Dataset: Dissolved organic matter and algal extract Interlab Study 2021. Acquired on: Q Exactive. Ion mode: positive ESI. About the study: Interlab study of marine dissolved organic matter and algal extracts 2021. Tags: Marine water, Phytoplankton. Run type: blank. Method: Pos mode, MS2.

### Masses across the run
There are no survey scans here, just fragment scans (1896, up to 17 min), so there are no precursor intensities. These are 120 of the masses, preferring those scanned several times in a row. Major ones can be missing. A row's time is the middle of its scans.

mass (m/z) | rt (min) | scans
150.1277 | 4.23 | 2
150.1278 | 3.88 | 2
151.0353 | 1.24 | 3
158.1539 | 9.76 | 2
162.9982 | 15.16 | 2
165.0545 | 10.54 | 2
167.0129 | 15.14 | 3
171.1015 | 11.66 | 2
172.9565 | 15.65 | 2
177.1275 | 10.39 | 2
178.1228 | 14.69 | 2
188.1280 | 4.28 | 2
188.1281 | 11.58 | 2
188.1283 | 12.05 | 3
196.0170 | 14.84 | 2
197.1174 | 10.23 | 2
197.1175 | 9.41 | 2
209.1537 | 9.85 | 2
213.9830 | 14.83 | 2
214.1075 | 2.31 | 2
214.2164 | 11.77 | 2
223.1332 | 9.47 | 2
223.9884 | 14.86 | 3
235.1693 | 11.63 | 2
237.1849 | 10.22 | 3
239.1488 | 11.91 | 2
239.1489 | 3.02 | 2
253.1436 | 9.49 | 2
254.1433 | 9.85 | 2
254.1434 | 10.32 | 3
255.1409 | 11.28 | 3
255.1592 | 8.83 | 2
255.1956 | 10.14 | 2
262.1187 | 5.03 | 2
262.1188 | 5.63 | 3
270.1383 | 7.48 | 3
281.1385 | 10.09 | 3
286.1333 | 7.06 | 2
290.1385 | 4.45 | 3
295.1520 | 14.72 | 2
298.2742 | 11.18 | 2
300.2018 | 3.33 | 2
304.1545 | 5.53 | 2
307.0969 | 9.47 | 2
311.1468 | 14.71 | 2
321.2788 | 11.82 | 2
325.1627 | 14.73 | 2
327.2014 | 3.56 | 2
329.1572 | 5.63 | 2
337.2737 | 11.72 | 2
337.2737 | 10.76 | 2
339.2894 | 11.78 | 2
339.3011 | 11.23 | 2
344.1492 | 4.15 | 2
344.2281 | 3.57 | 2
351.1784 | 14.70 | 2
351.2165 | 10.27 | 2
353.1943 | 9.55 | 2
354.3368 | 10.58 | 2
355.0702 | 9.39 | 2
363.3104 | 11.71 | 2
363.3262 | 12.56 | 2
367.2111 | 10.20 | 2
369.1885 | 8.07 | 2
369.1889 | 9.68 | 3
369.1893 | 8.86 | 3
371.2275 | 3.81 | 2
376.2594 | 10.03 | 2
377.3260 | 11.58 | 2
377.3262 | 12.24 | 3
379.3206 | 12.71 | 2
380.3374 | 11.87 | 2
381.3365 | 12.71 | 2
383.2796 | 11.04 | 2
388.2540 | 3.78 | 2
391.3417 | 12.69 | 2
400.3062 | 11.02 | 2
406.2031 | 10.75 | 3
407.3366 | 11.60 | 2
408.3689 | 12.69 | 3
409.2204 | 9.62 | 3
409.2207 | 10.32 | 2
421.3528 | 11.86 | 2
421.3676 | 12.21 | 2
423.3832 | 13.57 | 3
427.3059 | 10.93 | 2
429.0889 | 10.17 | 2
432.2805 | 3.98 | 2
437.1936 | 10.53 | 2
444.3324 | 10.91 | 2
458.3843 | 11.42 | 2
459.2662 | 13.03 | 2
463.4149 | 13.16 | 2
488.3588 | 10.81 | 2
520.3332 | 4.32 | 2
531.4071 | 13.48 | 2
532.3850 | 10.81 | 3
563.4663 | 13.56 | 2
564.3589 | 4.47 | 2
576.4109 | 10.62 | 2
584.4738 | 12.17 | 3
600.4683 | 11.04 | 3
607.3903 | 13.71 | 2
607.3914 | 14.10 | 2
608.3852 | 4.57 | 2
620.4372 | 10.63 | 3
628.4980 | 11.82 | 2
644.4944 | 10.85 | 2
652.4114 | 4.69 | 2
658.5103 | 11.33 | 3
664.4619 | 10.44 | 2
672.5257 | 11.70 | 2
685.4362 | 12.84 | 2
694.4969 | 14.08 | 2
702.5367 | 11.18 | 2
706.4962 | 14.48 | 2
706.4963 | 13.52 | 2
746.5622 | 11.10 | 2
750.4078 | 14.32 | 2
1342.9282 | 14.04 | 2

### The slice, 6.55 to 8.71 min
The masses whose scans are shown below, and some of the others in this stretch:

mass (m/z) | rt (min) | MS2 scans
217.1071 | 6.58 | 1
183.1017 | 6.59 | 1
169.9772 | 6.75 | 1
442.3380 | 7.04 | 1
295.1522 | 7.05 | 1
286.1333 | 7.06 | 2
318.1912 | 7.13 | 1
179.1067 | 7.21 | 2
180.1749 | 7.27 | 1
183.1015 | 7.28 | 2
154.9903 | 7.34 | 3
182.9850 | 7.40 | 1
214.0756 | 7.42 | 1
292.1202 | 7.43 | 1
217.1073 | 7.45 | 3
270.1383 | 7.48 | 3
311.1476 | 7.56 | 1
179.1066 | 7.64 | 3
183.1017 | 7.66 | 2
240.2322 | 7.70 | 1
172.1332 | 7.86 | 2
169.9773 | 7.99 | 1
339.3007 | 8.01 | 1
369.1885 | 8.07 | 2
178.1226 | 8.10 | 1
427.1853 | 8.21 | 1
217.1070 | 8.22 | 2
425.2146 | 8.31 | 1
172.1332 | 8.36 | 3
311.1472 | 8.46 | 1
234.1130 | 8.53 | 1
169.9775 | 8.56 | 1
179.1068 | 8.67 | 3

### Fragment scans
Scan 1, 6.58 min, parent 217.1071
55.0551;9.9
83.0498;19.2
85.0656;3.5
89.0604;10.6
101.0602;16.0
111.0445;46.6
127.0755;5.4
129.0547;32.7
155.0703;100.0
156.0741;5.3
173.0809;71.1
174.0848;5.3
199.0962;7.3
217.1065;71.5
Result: Tentatively Lactone G (AA-DEG), O=C1CCCCC(=O)OCCOCCO1 or a related isomer (C10H16O5, [M+H]+).
Chance of each structure for C10H16O5 [M+H]+: Lactone G (AA-DEG), O=C1CCCCC(=O)OCCOCCO1 (0.36) | other (0.64)
Assigned peaks: 55.0551: C4H7+ loss of C6H10O5 | 83.0498: C5H7O+ loss of C5H10O4 | 89.0604: C4H9O2+ loss of C6H8O3 | 101.0602: C5H9O2+ loss of C5H8O3 | 111.0445: C6H7O2+ loss of C4H10O3 | 127.0755: C7H11O2+ loss of C3H6O3 | 129.0547: C6H9O3+ loss of C4H8O2 | 155.0703: C8H11O3+ loss of C2H6O2 | 173.0809: C8H13O4+ loss of C2H4O | 199.0962: C10H15O4+ loss of H2O | 217.1065: C10H17O5+ (precursor)

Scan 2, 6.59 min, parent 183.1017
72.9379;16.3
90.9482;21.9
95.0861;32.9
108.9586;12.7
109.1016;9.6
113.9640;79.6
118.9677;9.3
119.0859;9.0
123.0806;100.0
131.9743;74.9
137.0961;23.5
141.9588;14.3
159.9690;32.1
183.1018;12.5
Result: Ion C10H15O3+, likely [M+H]+ of C10H14O3; structure open. Much of the strong signal is not assigned to this ion.

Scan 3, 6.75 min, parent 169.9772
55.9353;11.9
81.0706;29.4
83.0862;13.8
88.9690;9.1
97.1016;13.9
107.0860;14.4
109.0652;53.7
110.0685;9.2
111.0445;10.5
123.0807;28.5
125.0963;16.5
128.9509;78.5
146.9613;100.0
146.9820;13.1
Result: Not annotated.

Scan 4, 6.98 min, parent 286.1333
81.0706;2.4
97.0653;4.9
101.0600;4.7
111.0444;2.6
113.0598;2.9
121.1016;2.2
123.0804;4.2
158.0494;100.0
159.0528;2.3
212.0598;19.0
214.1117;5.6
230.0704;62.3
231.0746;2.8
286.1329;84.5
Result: Ion C11H20N5O2S+, likely [M+H]+ of C11H19N5O2S; structure open. Likely class: Triazines.
Chance of each structure for C11H19N5O2S [M+H]+: CSc1nc(NCCC(=O)O)nc(NC(C)(C)C)n1 (in silico) (0.06) | CNc1nc(NC(C)(C)C)nc(SCCC(=O)O)n1 (0.06) | other (0.88)
Assigned peaks: 97.0653: C6H9O+ loss of C5H11N5OS | 101.0600: C5H9O2+ loss of C6H11N5S | 212.0598: C7H10N5OS+ loss of C4H10O | 230.0704: C7H12N5O2S+ loss of C4H8 | 286.1329: C11H20N5O2S+ (precursor)

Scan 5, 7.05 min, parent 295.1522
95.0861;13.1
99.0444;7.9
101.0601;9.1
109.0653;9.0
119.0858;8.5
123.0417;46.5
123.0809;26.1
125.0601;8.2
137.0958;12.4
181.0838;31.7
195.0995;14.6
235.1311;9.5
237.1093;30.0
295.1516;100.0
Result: Ion C16H23O5+, likely [M+H]+ of C16H22O5; structure open. This scan alone may not settle the call.
Assigned peaks: 95.0861: C7H11+ | 99.0444: C5H7O2+ loss of C11H16O3 | 101.0601: C5H9O2+ loss of C11H14O3 | 109.0653: C7H9O+ loss of C9H14O4 | 119.0858: C9H11+ loss of C7H12O5 | 125.0601: C7H9O2+ loss of C9H14O3 | 235.1311: C14H19O3+ loss of C2H4O2 | 295.1516: C16H23O5+ (precursor)

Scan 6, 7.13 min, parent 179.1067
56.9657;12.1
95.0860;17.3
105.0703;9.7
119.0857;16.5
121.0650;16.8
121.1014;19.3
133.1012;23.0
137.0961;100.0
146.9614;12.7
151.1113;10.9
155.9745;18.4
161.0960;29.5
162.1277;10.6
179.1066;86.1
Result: Ion C11H15O2+, likely [M+H]+ of C11H14O2; structure open.
Chance of each structure for C11H14O2 [M+H]+: 3-acetyl-2,4,4-trimethylcyclohexa-2,5-dien-1-one, CC(=O)C1=C(C)C(=O)C=CC1(C)C (0.16) | 2,6-dimethyl-6-(2-oxopropyl)cyclohexa-2,4-dien-1-one, CC(=O)CC1(C)C=CC=C(C)C1=O (0.10) | 5-acetyl-4,6,6-trimethylcyclohexa-2,4-dien-1-one, CC(=O)C1=C(C)C=CC(=O)C1(C)C (0.07) | other (0.67)
Assigned peaks: 95.0860: C7H11+ loss of C4H4O2 | 105.0703: C8H9+ loss of C3H6O2 | 119.0857: C9H11+ loss of C2H4O2 | 121.0650: C8H9O+ loss of C3H6O | 133.1012: C10H13+ loss of CH2O2 | 151.1113: C10H15O+ loss of CO | 161.0960: C11H13O+ loss of H2O | 179.1066: C11H15O2+ (precursor)

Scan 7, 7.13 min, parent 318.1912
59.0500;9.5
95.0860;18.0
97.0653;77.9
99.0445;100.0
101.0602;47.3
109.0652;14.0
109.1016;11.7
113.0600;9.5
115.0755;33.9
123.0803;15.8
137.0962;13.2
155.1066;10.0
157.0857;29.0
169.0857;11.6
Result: Ranked ion formulas (unconfirmed): C15H28NO6+ 0.63. If C15H28NO6+: peaks explained: 169.0857 C9H13O3+, 157.0857 C8H13O3+, 155.1066 C9H15O2+, 115.0755 C6H11O2+, 113.0600 C6H9O2+, 109.1016 C8H13+, 109.0652 C7H9O+, 101.0602 C5H9O2+, 99.0445 C5H7O2+, 97.0653 C6H9O+, 95.0860 C7H11+, 59.0500 C3H7O+.

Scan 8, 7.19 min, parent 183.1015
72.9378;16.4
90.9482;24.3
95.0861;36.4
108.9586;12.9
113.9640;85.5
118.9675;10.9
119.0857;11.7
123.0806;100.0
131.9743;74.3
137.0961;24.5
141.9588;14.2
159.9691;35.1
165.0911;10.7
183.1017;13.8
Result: Ion C10H15O3+, likely [M+H]+ of C10H14O3; structure open. Much of the strong signal is not assigned to this ion.

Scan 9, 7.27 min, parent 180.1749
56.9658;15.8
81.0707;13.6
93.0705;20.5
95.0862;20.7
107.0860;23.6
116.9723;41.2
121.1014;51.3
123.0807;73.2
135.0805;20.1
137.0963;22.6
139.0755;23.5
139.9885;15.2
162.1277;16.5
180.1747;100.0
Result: The ion is C12H22N+.

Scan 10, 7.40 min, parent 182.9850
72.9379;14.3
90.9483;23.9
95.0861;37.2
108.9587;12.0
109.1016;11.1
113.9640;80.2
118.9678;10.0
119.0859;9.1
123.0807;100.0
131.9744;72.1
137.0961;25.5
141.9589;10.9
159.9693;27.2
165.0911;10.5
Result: Reads as inorganic or metal-containing ion.

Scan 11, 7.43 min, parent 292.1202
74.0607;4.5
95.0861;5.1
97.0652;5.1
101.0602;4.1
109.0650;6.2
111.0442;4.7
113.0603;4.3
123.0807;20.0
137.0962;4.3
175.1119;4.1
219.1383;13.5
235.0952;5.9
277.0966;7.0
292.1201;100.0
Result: Ranked ion formulas (unconfirmed): C15H19ClN3O+ 0.12. Small ions: 74.0607 C3H8NO+.

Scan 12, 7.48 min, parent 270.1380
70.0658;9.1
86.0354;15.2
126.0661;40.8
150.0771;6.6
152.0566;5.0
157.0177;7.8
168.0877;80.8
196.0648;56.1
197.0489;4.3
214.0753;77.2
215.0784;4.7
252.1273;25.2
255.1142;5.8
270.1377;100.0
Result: Ion C11H20N5OS+, likely [M+H]+ of C11H19N5OS; structure open. Likely class: Triazines.
Chance of each structure for C11H19N5OS [M+H]+: CS(=O)c1nc(NC2CC2)nc(NC(C)(C)C)n1 (0.49) | other (0.51)
Assigned peaks: 70.0658: C4H8N+ | 126.0661: C5H8N3O+ loss of C6H12N2S | 150.0771: C6H8N5+ loss of C5H12OS | 152.0566: C5H6N5O+ loss of C6H14S | 157.0177: C4H5N4OS+ loss of C7H15N | 168.0877: C6H10N5O+ loss of C5H10S | 196.0648: C7H10N5S+ loss of C4H10O | 197.0489: C7H9N4OS+ loss of C4H11N | 214.0753: C7H12N5OS+ loss of C4H8 | 252.1273: C11H18N5S+ loss of H2O | 270.1377: C11H20N5OS+ (precursor)

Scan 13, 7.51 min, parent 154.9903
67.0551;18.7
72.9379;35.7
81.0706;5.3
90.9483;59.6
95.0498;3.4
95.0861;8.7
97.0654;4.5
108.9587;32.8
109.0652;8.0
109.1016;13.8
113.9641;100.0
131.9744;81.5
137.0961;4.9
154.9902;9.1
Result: Probably not a sample metabolite as such: iron adduct ion, FeC4H7N2O+.

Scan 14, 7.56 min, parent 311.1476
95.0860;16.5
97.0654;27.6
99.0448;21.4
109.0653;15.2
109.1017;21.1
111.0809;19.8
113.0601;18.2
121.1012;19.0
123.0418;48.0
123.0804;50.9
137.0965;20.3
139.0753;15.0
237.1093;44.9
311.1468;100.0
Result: Best ion formula, uncertain: C14H24NaO6+.
Assigned peaks: 95.0860: C7H11+ | 97.0654: C6H9O+ | 99.0448: C5H7O2+ | 109.0653: C7H9O+ | 109.1017: C8H13+ | 111.0809: C7H11O+ | 113.0601: C6H9O2+ loss of C8H15NaO4 | 123.0418: C5H8NaO2+ loss of C9H16O4 | 237.1093: C11H18NaO4+ loss of C3H6O2 | 311.1468: C14H24NaO6+ (precursor)

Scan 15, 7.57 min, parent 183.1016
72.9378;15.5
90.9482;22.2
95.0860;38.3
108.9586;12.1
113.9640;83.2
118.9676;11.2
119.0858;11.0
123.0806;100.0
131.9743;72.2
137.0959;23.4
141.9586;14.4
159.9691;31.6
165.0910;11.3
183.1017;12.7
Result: Ion C10H15O3+, likely [M+H]+ of C10H14O3; structure open. Much of the strong signal is not assigned to this ion.

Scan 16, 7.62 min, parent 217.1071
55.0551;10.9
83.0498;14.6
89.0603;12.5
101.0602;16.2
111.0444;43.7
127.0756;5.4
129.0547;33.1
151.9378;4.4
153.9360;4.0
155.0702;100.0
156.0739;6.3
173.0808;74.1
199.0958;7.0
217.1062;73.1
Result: Tentatively Lactone G (AA-DEG), O=C1CCCCC(=O)OCCOCCO1 or a related isomer (C10H16O5, [M+H]+).
Chance of each structure for C10H16O5 [M+H]+: Lactone G (AA-DEG), O=C1CCCCC(=O)OCCOCCO1 (0.36) | other (0.64)
Assigned peaks: 55.0551: C4H7+ loss of C6H10O5 | 83.0498: C5H7O+ loss of C5H10O4 | 89.0603: C4H9O2+ loss of C6H8O3 | 101.0602: C5H9O2+ loss of C5H8O3 | 111.0444: C6H7O2+ loss of C4H10O3 | 127.0756: C7H11O2+ loss of C3H6O3 | 129.0547: C6H9O3+ loss of C4H8O2 | 155.0702: C8H11O3+ loss of C2H6O2 | 173.0808: C8H13O4+ loss of C2H4O | 199.0958: C10H15O4+ loss of H2O | 217.1062: C10H17O5+ (precursor)

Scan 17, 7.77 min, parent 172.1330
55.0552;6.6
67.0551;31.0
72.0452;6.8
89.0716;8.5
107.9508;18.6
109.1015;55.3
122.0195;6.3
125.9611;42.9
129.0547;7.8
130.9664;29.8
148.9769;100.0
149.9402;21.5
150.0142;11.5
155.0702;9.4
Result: Ion C9H18NO2+, likely [M+NH4]+ of C9H14O2; structure open. Much of the strong signal is not assigned to this ion.

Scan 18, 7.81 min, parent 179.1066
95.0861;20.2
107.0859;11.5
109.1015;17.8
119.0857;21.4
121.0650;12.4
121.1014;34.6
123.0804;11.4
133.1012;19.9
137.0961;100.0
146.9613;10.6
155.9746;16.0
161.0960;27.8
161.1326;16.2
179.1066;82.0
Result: Ion C11H15O2+, likely [M+H]+ of C11H14O2; structure open. Likely class: Organooxygen compounds.
Chance of each structure for C11H14O2 [M+H]+: 3-acetyl-2,4,4-trimethylcyclohexa-2,5-dien-1-one, CC(=O)C1=C(C)C(=O)C=CC1(C)C (0.16) | 2,6-dimethyl-6-(2-oxopropyl)cyclohexa-2,4-dien-1-one, CC(=O)CC1(C)C=CC=C(C)C1=O (0.10) | 5-acetyl-4,6,6-trimethylcyclohexa-2,4-dien-1-one, CC(=O)C1=C(C)C=CC(=O)C1(C)C (0.07) | other (0.67)
Assigned peaks: 95.0861: C7H11+ loss of C4H4O2 | 107.0859: C8H11+ loss of C3H4O2 | 109.1015: C8H13+ loss of C3H2O2 | 119.0857: C9H11+ loss of C2H4O2 | 121.0650: C8H9O+ loss of C3H6O | 133.1012: C10H13+ loss of CH2O2 | 161.0960: C11H13O+ loss of H2O | 179.1066: C11H15O2+ (precursor)

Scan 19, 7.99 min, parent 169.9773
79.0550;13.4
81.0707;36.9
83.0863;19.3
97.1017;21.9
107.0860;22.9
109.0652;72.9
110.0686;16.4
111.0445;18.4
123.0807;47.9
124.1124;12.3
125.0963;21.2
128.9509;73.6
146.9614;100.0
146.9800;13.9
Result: Unassigned.

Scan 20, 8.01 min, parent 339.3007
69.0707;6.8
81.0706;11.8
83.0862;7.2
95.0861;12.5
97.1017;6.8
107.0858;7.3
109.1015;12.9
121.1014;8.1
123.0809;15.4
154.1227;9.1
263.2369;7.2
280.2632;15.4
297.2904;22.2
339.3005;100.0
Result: Ranked ion formulas (unconfirmed): C20H39N2O2+ 0.90. Top candidate: [M+H]+ of C20H38N2O2. If C20H39N2O2+: assigned product ions: 297.2904 C18H37N2O+, 280.2632 C18H34NO+, 263.2369 C18H31O+, 154.1227 C9H16NO+, 109.1015 C8H13+, 107.0858 C8H11+, 97.1017 C7H13+, 95.0861 C7H11+, 83.0862 C6H11+, 81.0706 C6H9+, 69.0707 C5H9+. Precursor loses C2H2O to 297.2904.

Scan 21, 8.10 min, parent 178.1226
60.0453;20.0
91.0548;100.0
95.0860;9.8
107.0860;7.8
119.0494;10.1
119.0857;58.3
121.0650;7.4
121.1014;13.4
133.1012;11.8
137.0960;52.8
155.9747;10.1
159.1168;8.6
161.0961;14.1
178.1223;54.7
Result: The ion is C11H16NO+.
Assigned peaks: 60.0453: C2H6NO+ loss of C9H10 | 91.0548: C7H7+ loss of C4H9NO | 95.0860: C7H11+ loss of C4H5NO | 107.0860: C8H11+ loss of C3H5NO | 119.0494: C8H7O+ loss of C3H9N | 119.0857: C9H11+ loss of C2H5NO | 121.0650: C8H9O+ loss of C3H7N | 133.1012: C10H13+ loss of CH3NO | 161.0961: C11H13O+ loss of NH3 | 178.1223: C11H16NO+ (precursor)

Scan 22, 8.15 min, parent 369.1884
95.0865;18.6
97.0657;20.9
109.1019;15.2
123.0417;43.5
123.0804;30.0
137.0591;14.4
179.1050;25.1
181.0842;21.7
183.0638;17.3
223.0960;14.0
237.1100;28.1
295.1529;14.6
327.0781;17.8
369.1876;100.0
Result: Ion C17H30NaO7+, likely [M+Na]+ of C17H30O7; structure open.
Assigned peaks: 95.0865: C7H11+ | 97.0657: C6H9O+ | 109.1019: C8H13+ | 123.0417: C5H8NaO2+ | 179.1050: C9H16NaO2+ loss of C8H14O5 | 181.0842: C8H14NaO3+ loss of C9H16O4 | 183.0638: C7H12NaO4+ loss of C10H18O3 | 223.0960: C10H16NaO4+ loss of C7H14O3 | 237.1100: C11H18NaO4+ loss of C6H12O3 | 369.1876: C17H30NaO7+ (precursor)

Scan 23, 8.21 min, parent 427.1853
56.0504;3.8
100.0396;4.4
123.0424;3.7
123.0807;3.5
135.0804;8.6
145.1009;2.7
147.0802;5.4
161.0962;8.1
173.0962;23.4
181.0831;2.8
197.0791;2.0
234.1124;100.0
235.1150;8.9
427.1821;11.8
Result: Tentatively CC(C)(c1ccc(OCC2CNC(=O)O2)cc1)c1ccc(OCC2CNC(=O)O2)cc1 (C23H26N2O6, [M+H]+).
Chance of each structure for C23H26N2O6 [M+H]+: CC(C)(c1ccc(OCC2CNC(=O)O2)cc1)c1ccc(OCC2CNC(=O)O2)cc1 (0.53) | other (0.47)
Assigned peaks: 100.0396: C4H6NO2+ | 135.0804: C9H11O+ | 147.0802: C10H11O+ | 161.0962: C11H13O+ | 173.0962: C12H13O+ | 234.1124: C13H16NO3+ loss of C10H11NO3

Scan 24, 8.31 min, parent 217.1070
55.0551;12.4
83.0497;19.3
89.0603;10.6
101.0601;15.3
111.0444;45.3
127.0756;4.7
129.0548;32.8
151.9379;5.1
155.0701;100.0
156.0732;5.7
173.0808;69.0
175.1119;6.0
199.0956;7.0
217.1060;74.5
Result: Tentatively Lactone G (AA-DEG), O=C1CCCCC(=O)OCCOCCO1 or a related isomer (C10H16O5, [M+H]+).
Chance of each structure for C10H16O5 [M+H]+: Lactone G (AA-DEG), O=C1CCCCC(=O)OCCOCCO1 (0.36) | other (0.64)
Assigned peaks: 55.0551: C4H7+ loss of C6H10O5 | 83.0497: C5H7O+ loss of C5H10O4 | 89.0603: C4H9O2+ loss of C6H8O3 | 101.0601: C5H9O2+ loss of C5H8O3 | 111.0444: C6H7O2+ loss of C4H10O3 | 127.0756: C7H11O2+ loss of C3H6O3 | 129.0548: C6H9O3+ loss of C4H8O2 | 155.0701: C8H11O3+ loss of C2H6O2 | 173.0808: C8H13O4+ loss of C2H4O | 199.0956: C10H15O4+ loss of H2O | 217.1060: C10H17O5+ (precursor)

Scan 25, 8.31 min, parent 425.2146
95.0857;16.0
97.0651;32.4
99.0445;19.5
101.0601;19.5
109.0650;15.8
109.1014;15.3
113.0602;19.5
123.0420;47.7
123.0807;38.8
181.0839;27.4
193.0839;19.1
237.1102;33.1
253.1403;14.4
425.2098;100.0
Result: Unknown.

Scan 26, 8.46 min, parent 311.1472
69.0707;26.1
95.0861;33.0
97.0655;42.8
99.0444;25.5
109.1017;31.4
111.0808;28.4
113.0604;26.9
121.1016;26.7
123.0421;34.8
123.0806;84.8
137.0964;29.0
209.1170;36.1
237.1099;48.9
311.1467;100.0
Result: Ranked ion formulas (unconfirmed): C14H24NaO6+ 0.10. Small ions: 69.0707 C5H9+.

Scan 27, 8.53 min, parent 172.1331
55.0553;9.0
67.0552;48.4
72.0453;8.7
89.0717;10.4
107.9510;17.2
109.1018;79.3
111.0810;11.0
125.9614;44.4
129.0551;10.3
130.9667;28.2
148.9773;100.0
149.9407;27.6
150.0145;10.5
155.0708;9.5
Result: Ion C9H18NO2+, likely [M+NH4]+ of C9H14O2; structure open. Much of the strong signal is not assigned to this ion.

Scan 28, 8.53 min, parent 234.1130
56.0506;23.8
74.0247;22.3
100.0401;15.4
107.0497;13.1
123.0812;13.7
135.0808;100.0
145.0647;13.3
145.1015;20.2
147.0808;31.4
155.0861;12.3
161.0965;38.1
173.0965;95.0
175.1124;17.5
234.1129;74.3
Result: Ion C13H16NO3+, likely [M+H]+ of C13H15NO3; structure open.
Assigned peaks: 56.0506: C3H6N+ loss of C10H10O3 | 74.0247: C2H4NO2+ loss of C11H12O | 100.0401: C4H6NO2+ loss of C9H10O | 107.0497: C7H7O+ loss of C6H9NO2 | 135.0808: C9H11O+ loss of C4H5NO2 | 145.0647: C10H9O+ loss of C3H7NO2 | 145.1015: C11H13+ loss of C2H3NO3 | 147.0808: C10H11O+ loss of C3H5NO2 | 155.0861: C12H11+ loss of CH5NO3 | 161.0965: C11H13O+ loss of C2H3NO2 | 173.0965: C12H13O+ loss of CH3NO2 | 175.1124: C12H15O+ loss of CHNO2 | 234.1129: C13H16NO3+ (precursor)

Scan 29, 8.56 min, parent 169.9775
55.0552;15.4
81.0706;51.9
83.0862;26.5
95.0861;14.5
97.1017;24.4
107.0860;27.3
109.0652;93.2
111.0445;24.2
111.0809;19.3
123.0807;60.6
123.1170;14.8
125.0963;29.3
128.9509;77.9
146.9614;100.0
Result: No confident match or formula.

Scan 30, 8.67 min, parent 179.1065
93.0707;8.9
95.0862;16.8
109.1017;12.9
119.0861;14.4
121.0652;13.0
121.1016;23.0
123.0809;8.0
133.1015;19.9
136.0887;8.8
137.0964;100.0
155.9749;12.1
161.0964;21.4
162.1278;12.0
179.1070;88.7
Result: Ion C11H15O2+, likely [M+H]+ of C11H14O2; structure open.
Chance of each structure for C11H14O2 [M+H]+: 3-acetyl-2,4,4-trimethylcyclohexa-2,5-dien-1-one, CC(=O)C1=C(C)C(=O)C=CC1(C)C (0.16) | 2,6-dimethyl-6-(2-oxopropyl)cyclohexa-2,4-dien-1-one, CC(=O)CC1(C)C=CC=C(C)C1=O (0.10) | 5-acetyl-4,6,6-trimethylcyclohexa-2,4-dien-1-one, CC(=O)C1=C(C)C=CC(=O)C1(C)C (0.07) | other (0.67)
Assigned peaks: 93.0707: C7H9+ loss of C4H6O2 | 95.0862: C7H11+ loss of C4H4O2 | 109.1017: C8H13+ loss of C3H2O2 | 119.0861: C9H11+ loss of C2H4O2 | 121.0652: C8H9O+ loss of C3H6O | 133.1015: C10H13+ loss of CH2O2 | 161.0964: C11H13O+ loss of H2O | 179.1070: C11H15O2+ (precursor)

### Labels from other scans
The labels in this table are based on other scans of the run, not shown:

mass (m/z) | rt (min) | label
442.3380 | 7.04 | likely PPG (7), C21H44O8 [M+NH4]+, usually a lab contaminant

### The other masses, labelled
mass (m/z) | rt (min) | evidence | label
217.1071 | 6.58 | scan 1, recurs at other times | tentatively Lactone G (AA-DEG) or an isomer, C10H16O5 [M+H]+, usually a lab contaminant (perhaps background, or a peak's tail)
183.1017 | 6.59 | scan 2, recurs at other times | probably C10H14O3 [M+H]+ (the spectrum may be mixed) (perhaps background, or a peak's tail)
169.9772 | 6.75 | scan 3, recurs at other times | unknown (perhaps background, or a peak's tail)
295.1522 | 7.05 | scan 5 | probably C16H22O5 [M+H]+
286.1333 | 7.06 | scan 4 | probably C11H19N5O2S [M+H]+
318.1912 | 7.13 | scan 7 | unknown
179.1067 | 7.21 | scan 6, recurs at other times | probably C11H14O2 [M+H]+ (perhaps background, or a peak's tail)
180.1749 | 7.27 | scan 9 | probably C12H22N+
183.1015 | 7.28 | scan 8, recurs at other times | probably C10H14O3 [M+H]+ (the spectrum may be mixed) (perhaps background, or a peak's tail)
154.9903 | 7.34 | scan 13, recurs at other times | probably an iron adduct ion (perhaps background, or a peak's tail)
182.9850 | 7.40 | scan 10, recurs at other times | probably an inorganic or metal-containing ion (perhaps background, or a peak's tail)
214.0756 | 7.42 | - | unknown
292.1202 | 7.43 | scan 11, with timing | probably [M+Na]+ of the molecule that gives 270.1383 (C11H19N5OS)
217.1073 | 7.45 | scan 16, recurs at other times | tentatively Lactone G (AA-DEG) or an isomer, C10H16O5 [M+H]+, usually a lab contaminant (perhaps background, or a peak's tail)
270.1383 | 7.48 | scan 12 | probably C11H19N5OS [M+H]+
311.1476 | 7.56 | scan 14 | tentatively C14H24NaO6+
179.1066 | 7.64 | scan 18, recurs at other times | probably C11H14O2 [M+H]+ (perhaps background, or a peak's tail)
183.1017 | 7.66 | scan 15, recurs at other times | probably C10H14O3 [M+H]+ (the spectrum may be mixed) (perhaps background, or a peak's tail)
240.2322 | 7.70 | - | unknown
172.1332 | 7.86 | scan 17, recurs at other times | probably C9H14O2 [M+NH4]+ (the spectrum may be mixed) (perhaps background, or a peak's tail)
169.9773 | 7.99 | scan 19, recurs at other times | unknown (perhaps background, or a peak's tail)
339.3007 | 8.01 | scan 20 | unknown
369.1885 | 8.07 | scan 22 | probably C17H30O7 [M+Na]+
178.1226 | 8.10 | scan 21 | C11H16NO+
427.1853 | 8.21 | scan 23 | tentatively CC(C)(c1ccc(OCC2CNC(=O)O2)cc1)c1ccc(OCC2CNC(=O)O2)cc1, C23H26N2O6 [M+H]+, usually a lab contaminant
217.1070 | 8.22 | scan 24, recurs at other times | tentatively Lactone G (AA-DEG) or an isomer, C10H16O5 [M+H]+, usually a lab contaminant (perhaps background, or a peak's tail)
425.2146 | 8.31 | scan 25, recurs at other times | unknown (perhaps background, or a peak's tail)
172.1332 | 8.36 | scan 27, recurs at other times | probably C9H14O2 [M+NH4]+ (the spectrum may be mixed) (perhaps background, or a peak's tail)
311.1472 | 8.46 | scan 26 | unknown
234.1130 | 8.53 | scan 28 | probably C13H15NO3 [M+H]+
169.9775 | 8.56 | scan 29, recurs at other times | unknown (perhaps background, or a peak's tail)
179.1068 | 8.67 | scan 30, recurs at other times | probably C11H14O2 [M+H]+ (perhaps background, or a peak's tail)

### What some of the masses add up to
- At 7.48 min, 2 masses probably come from one molecule, C11H19N5OS: 270.1383 [M+H]+ and 292.1202 [M+Na]+.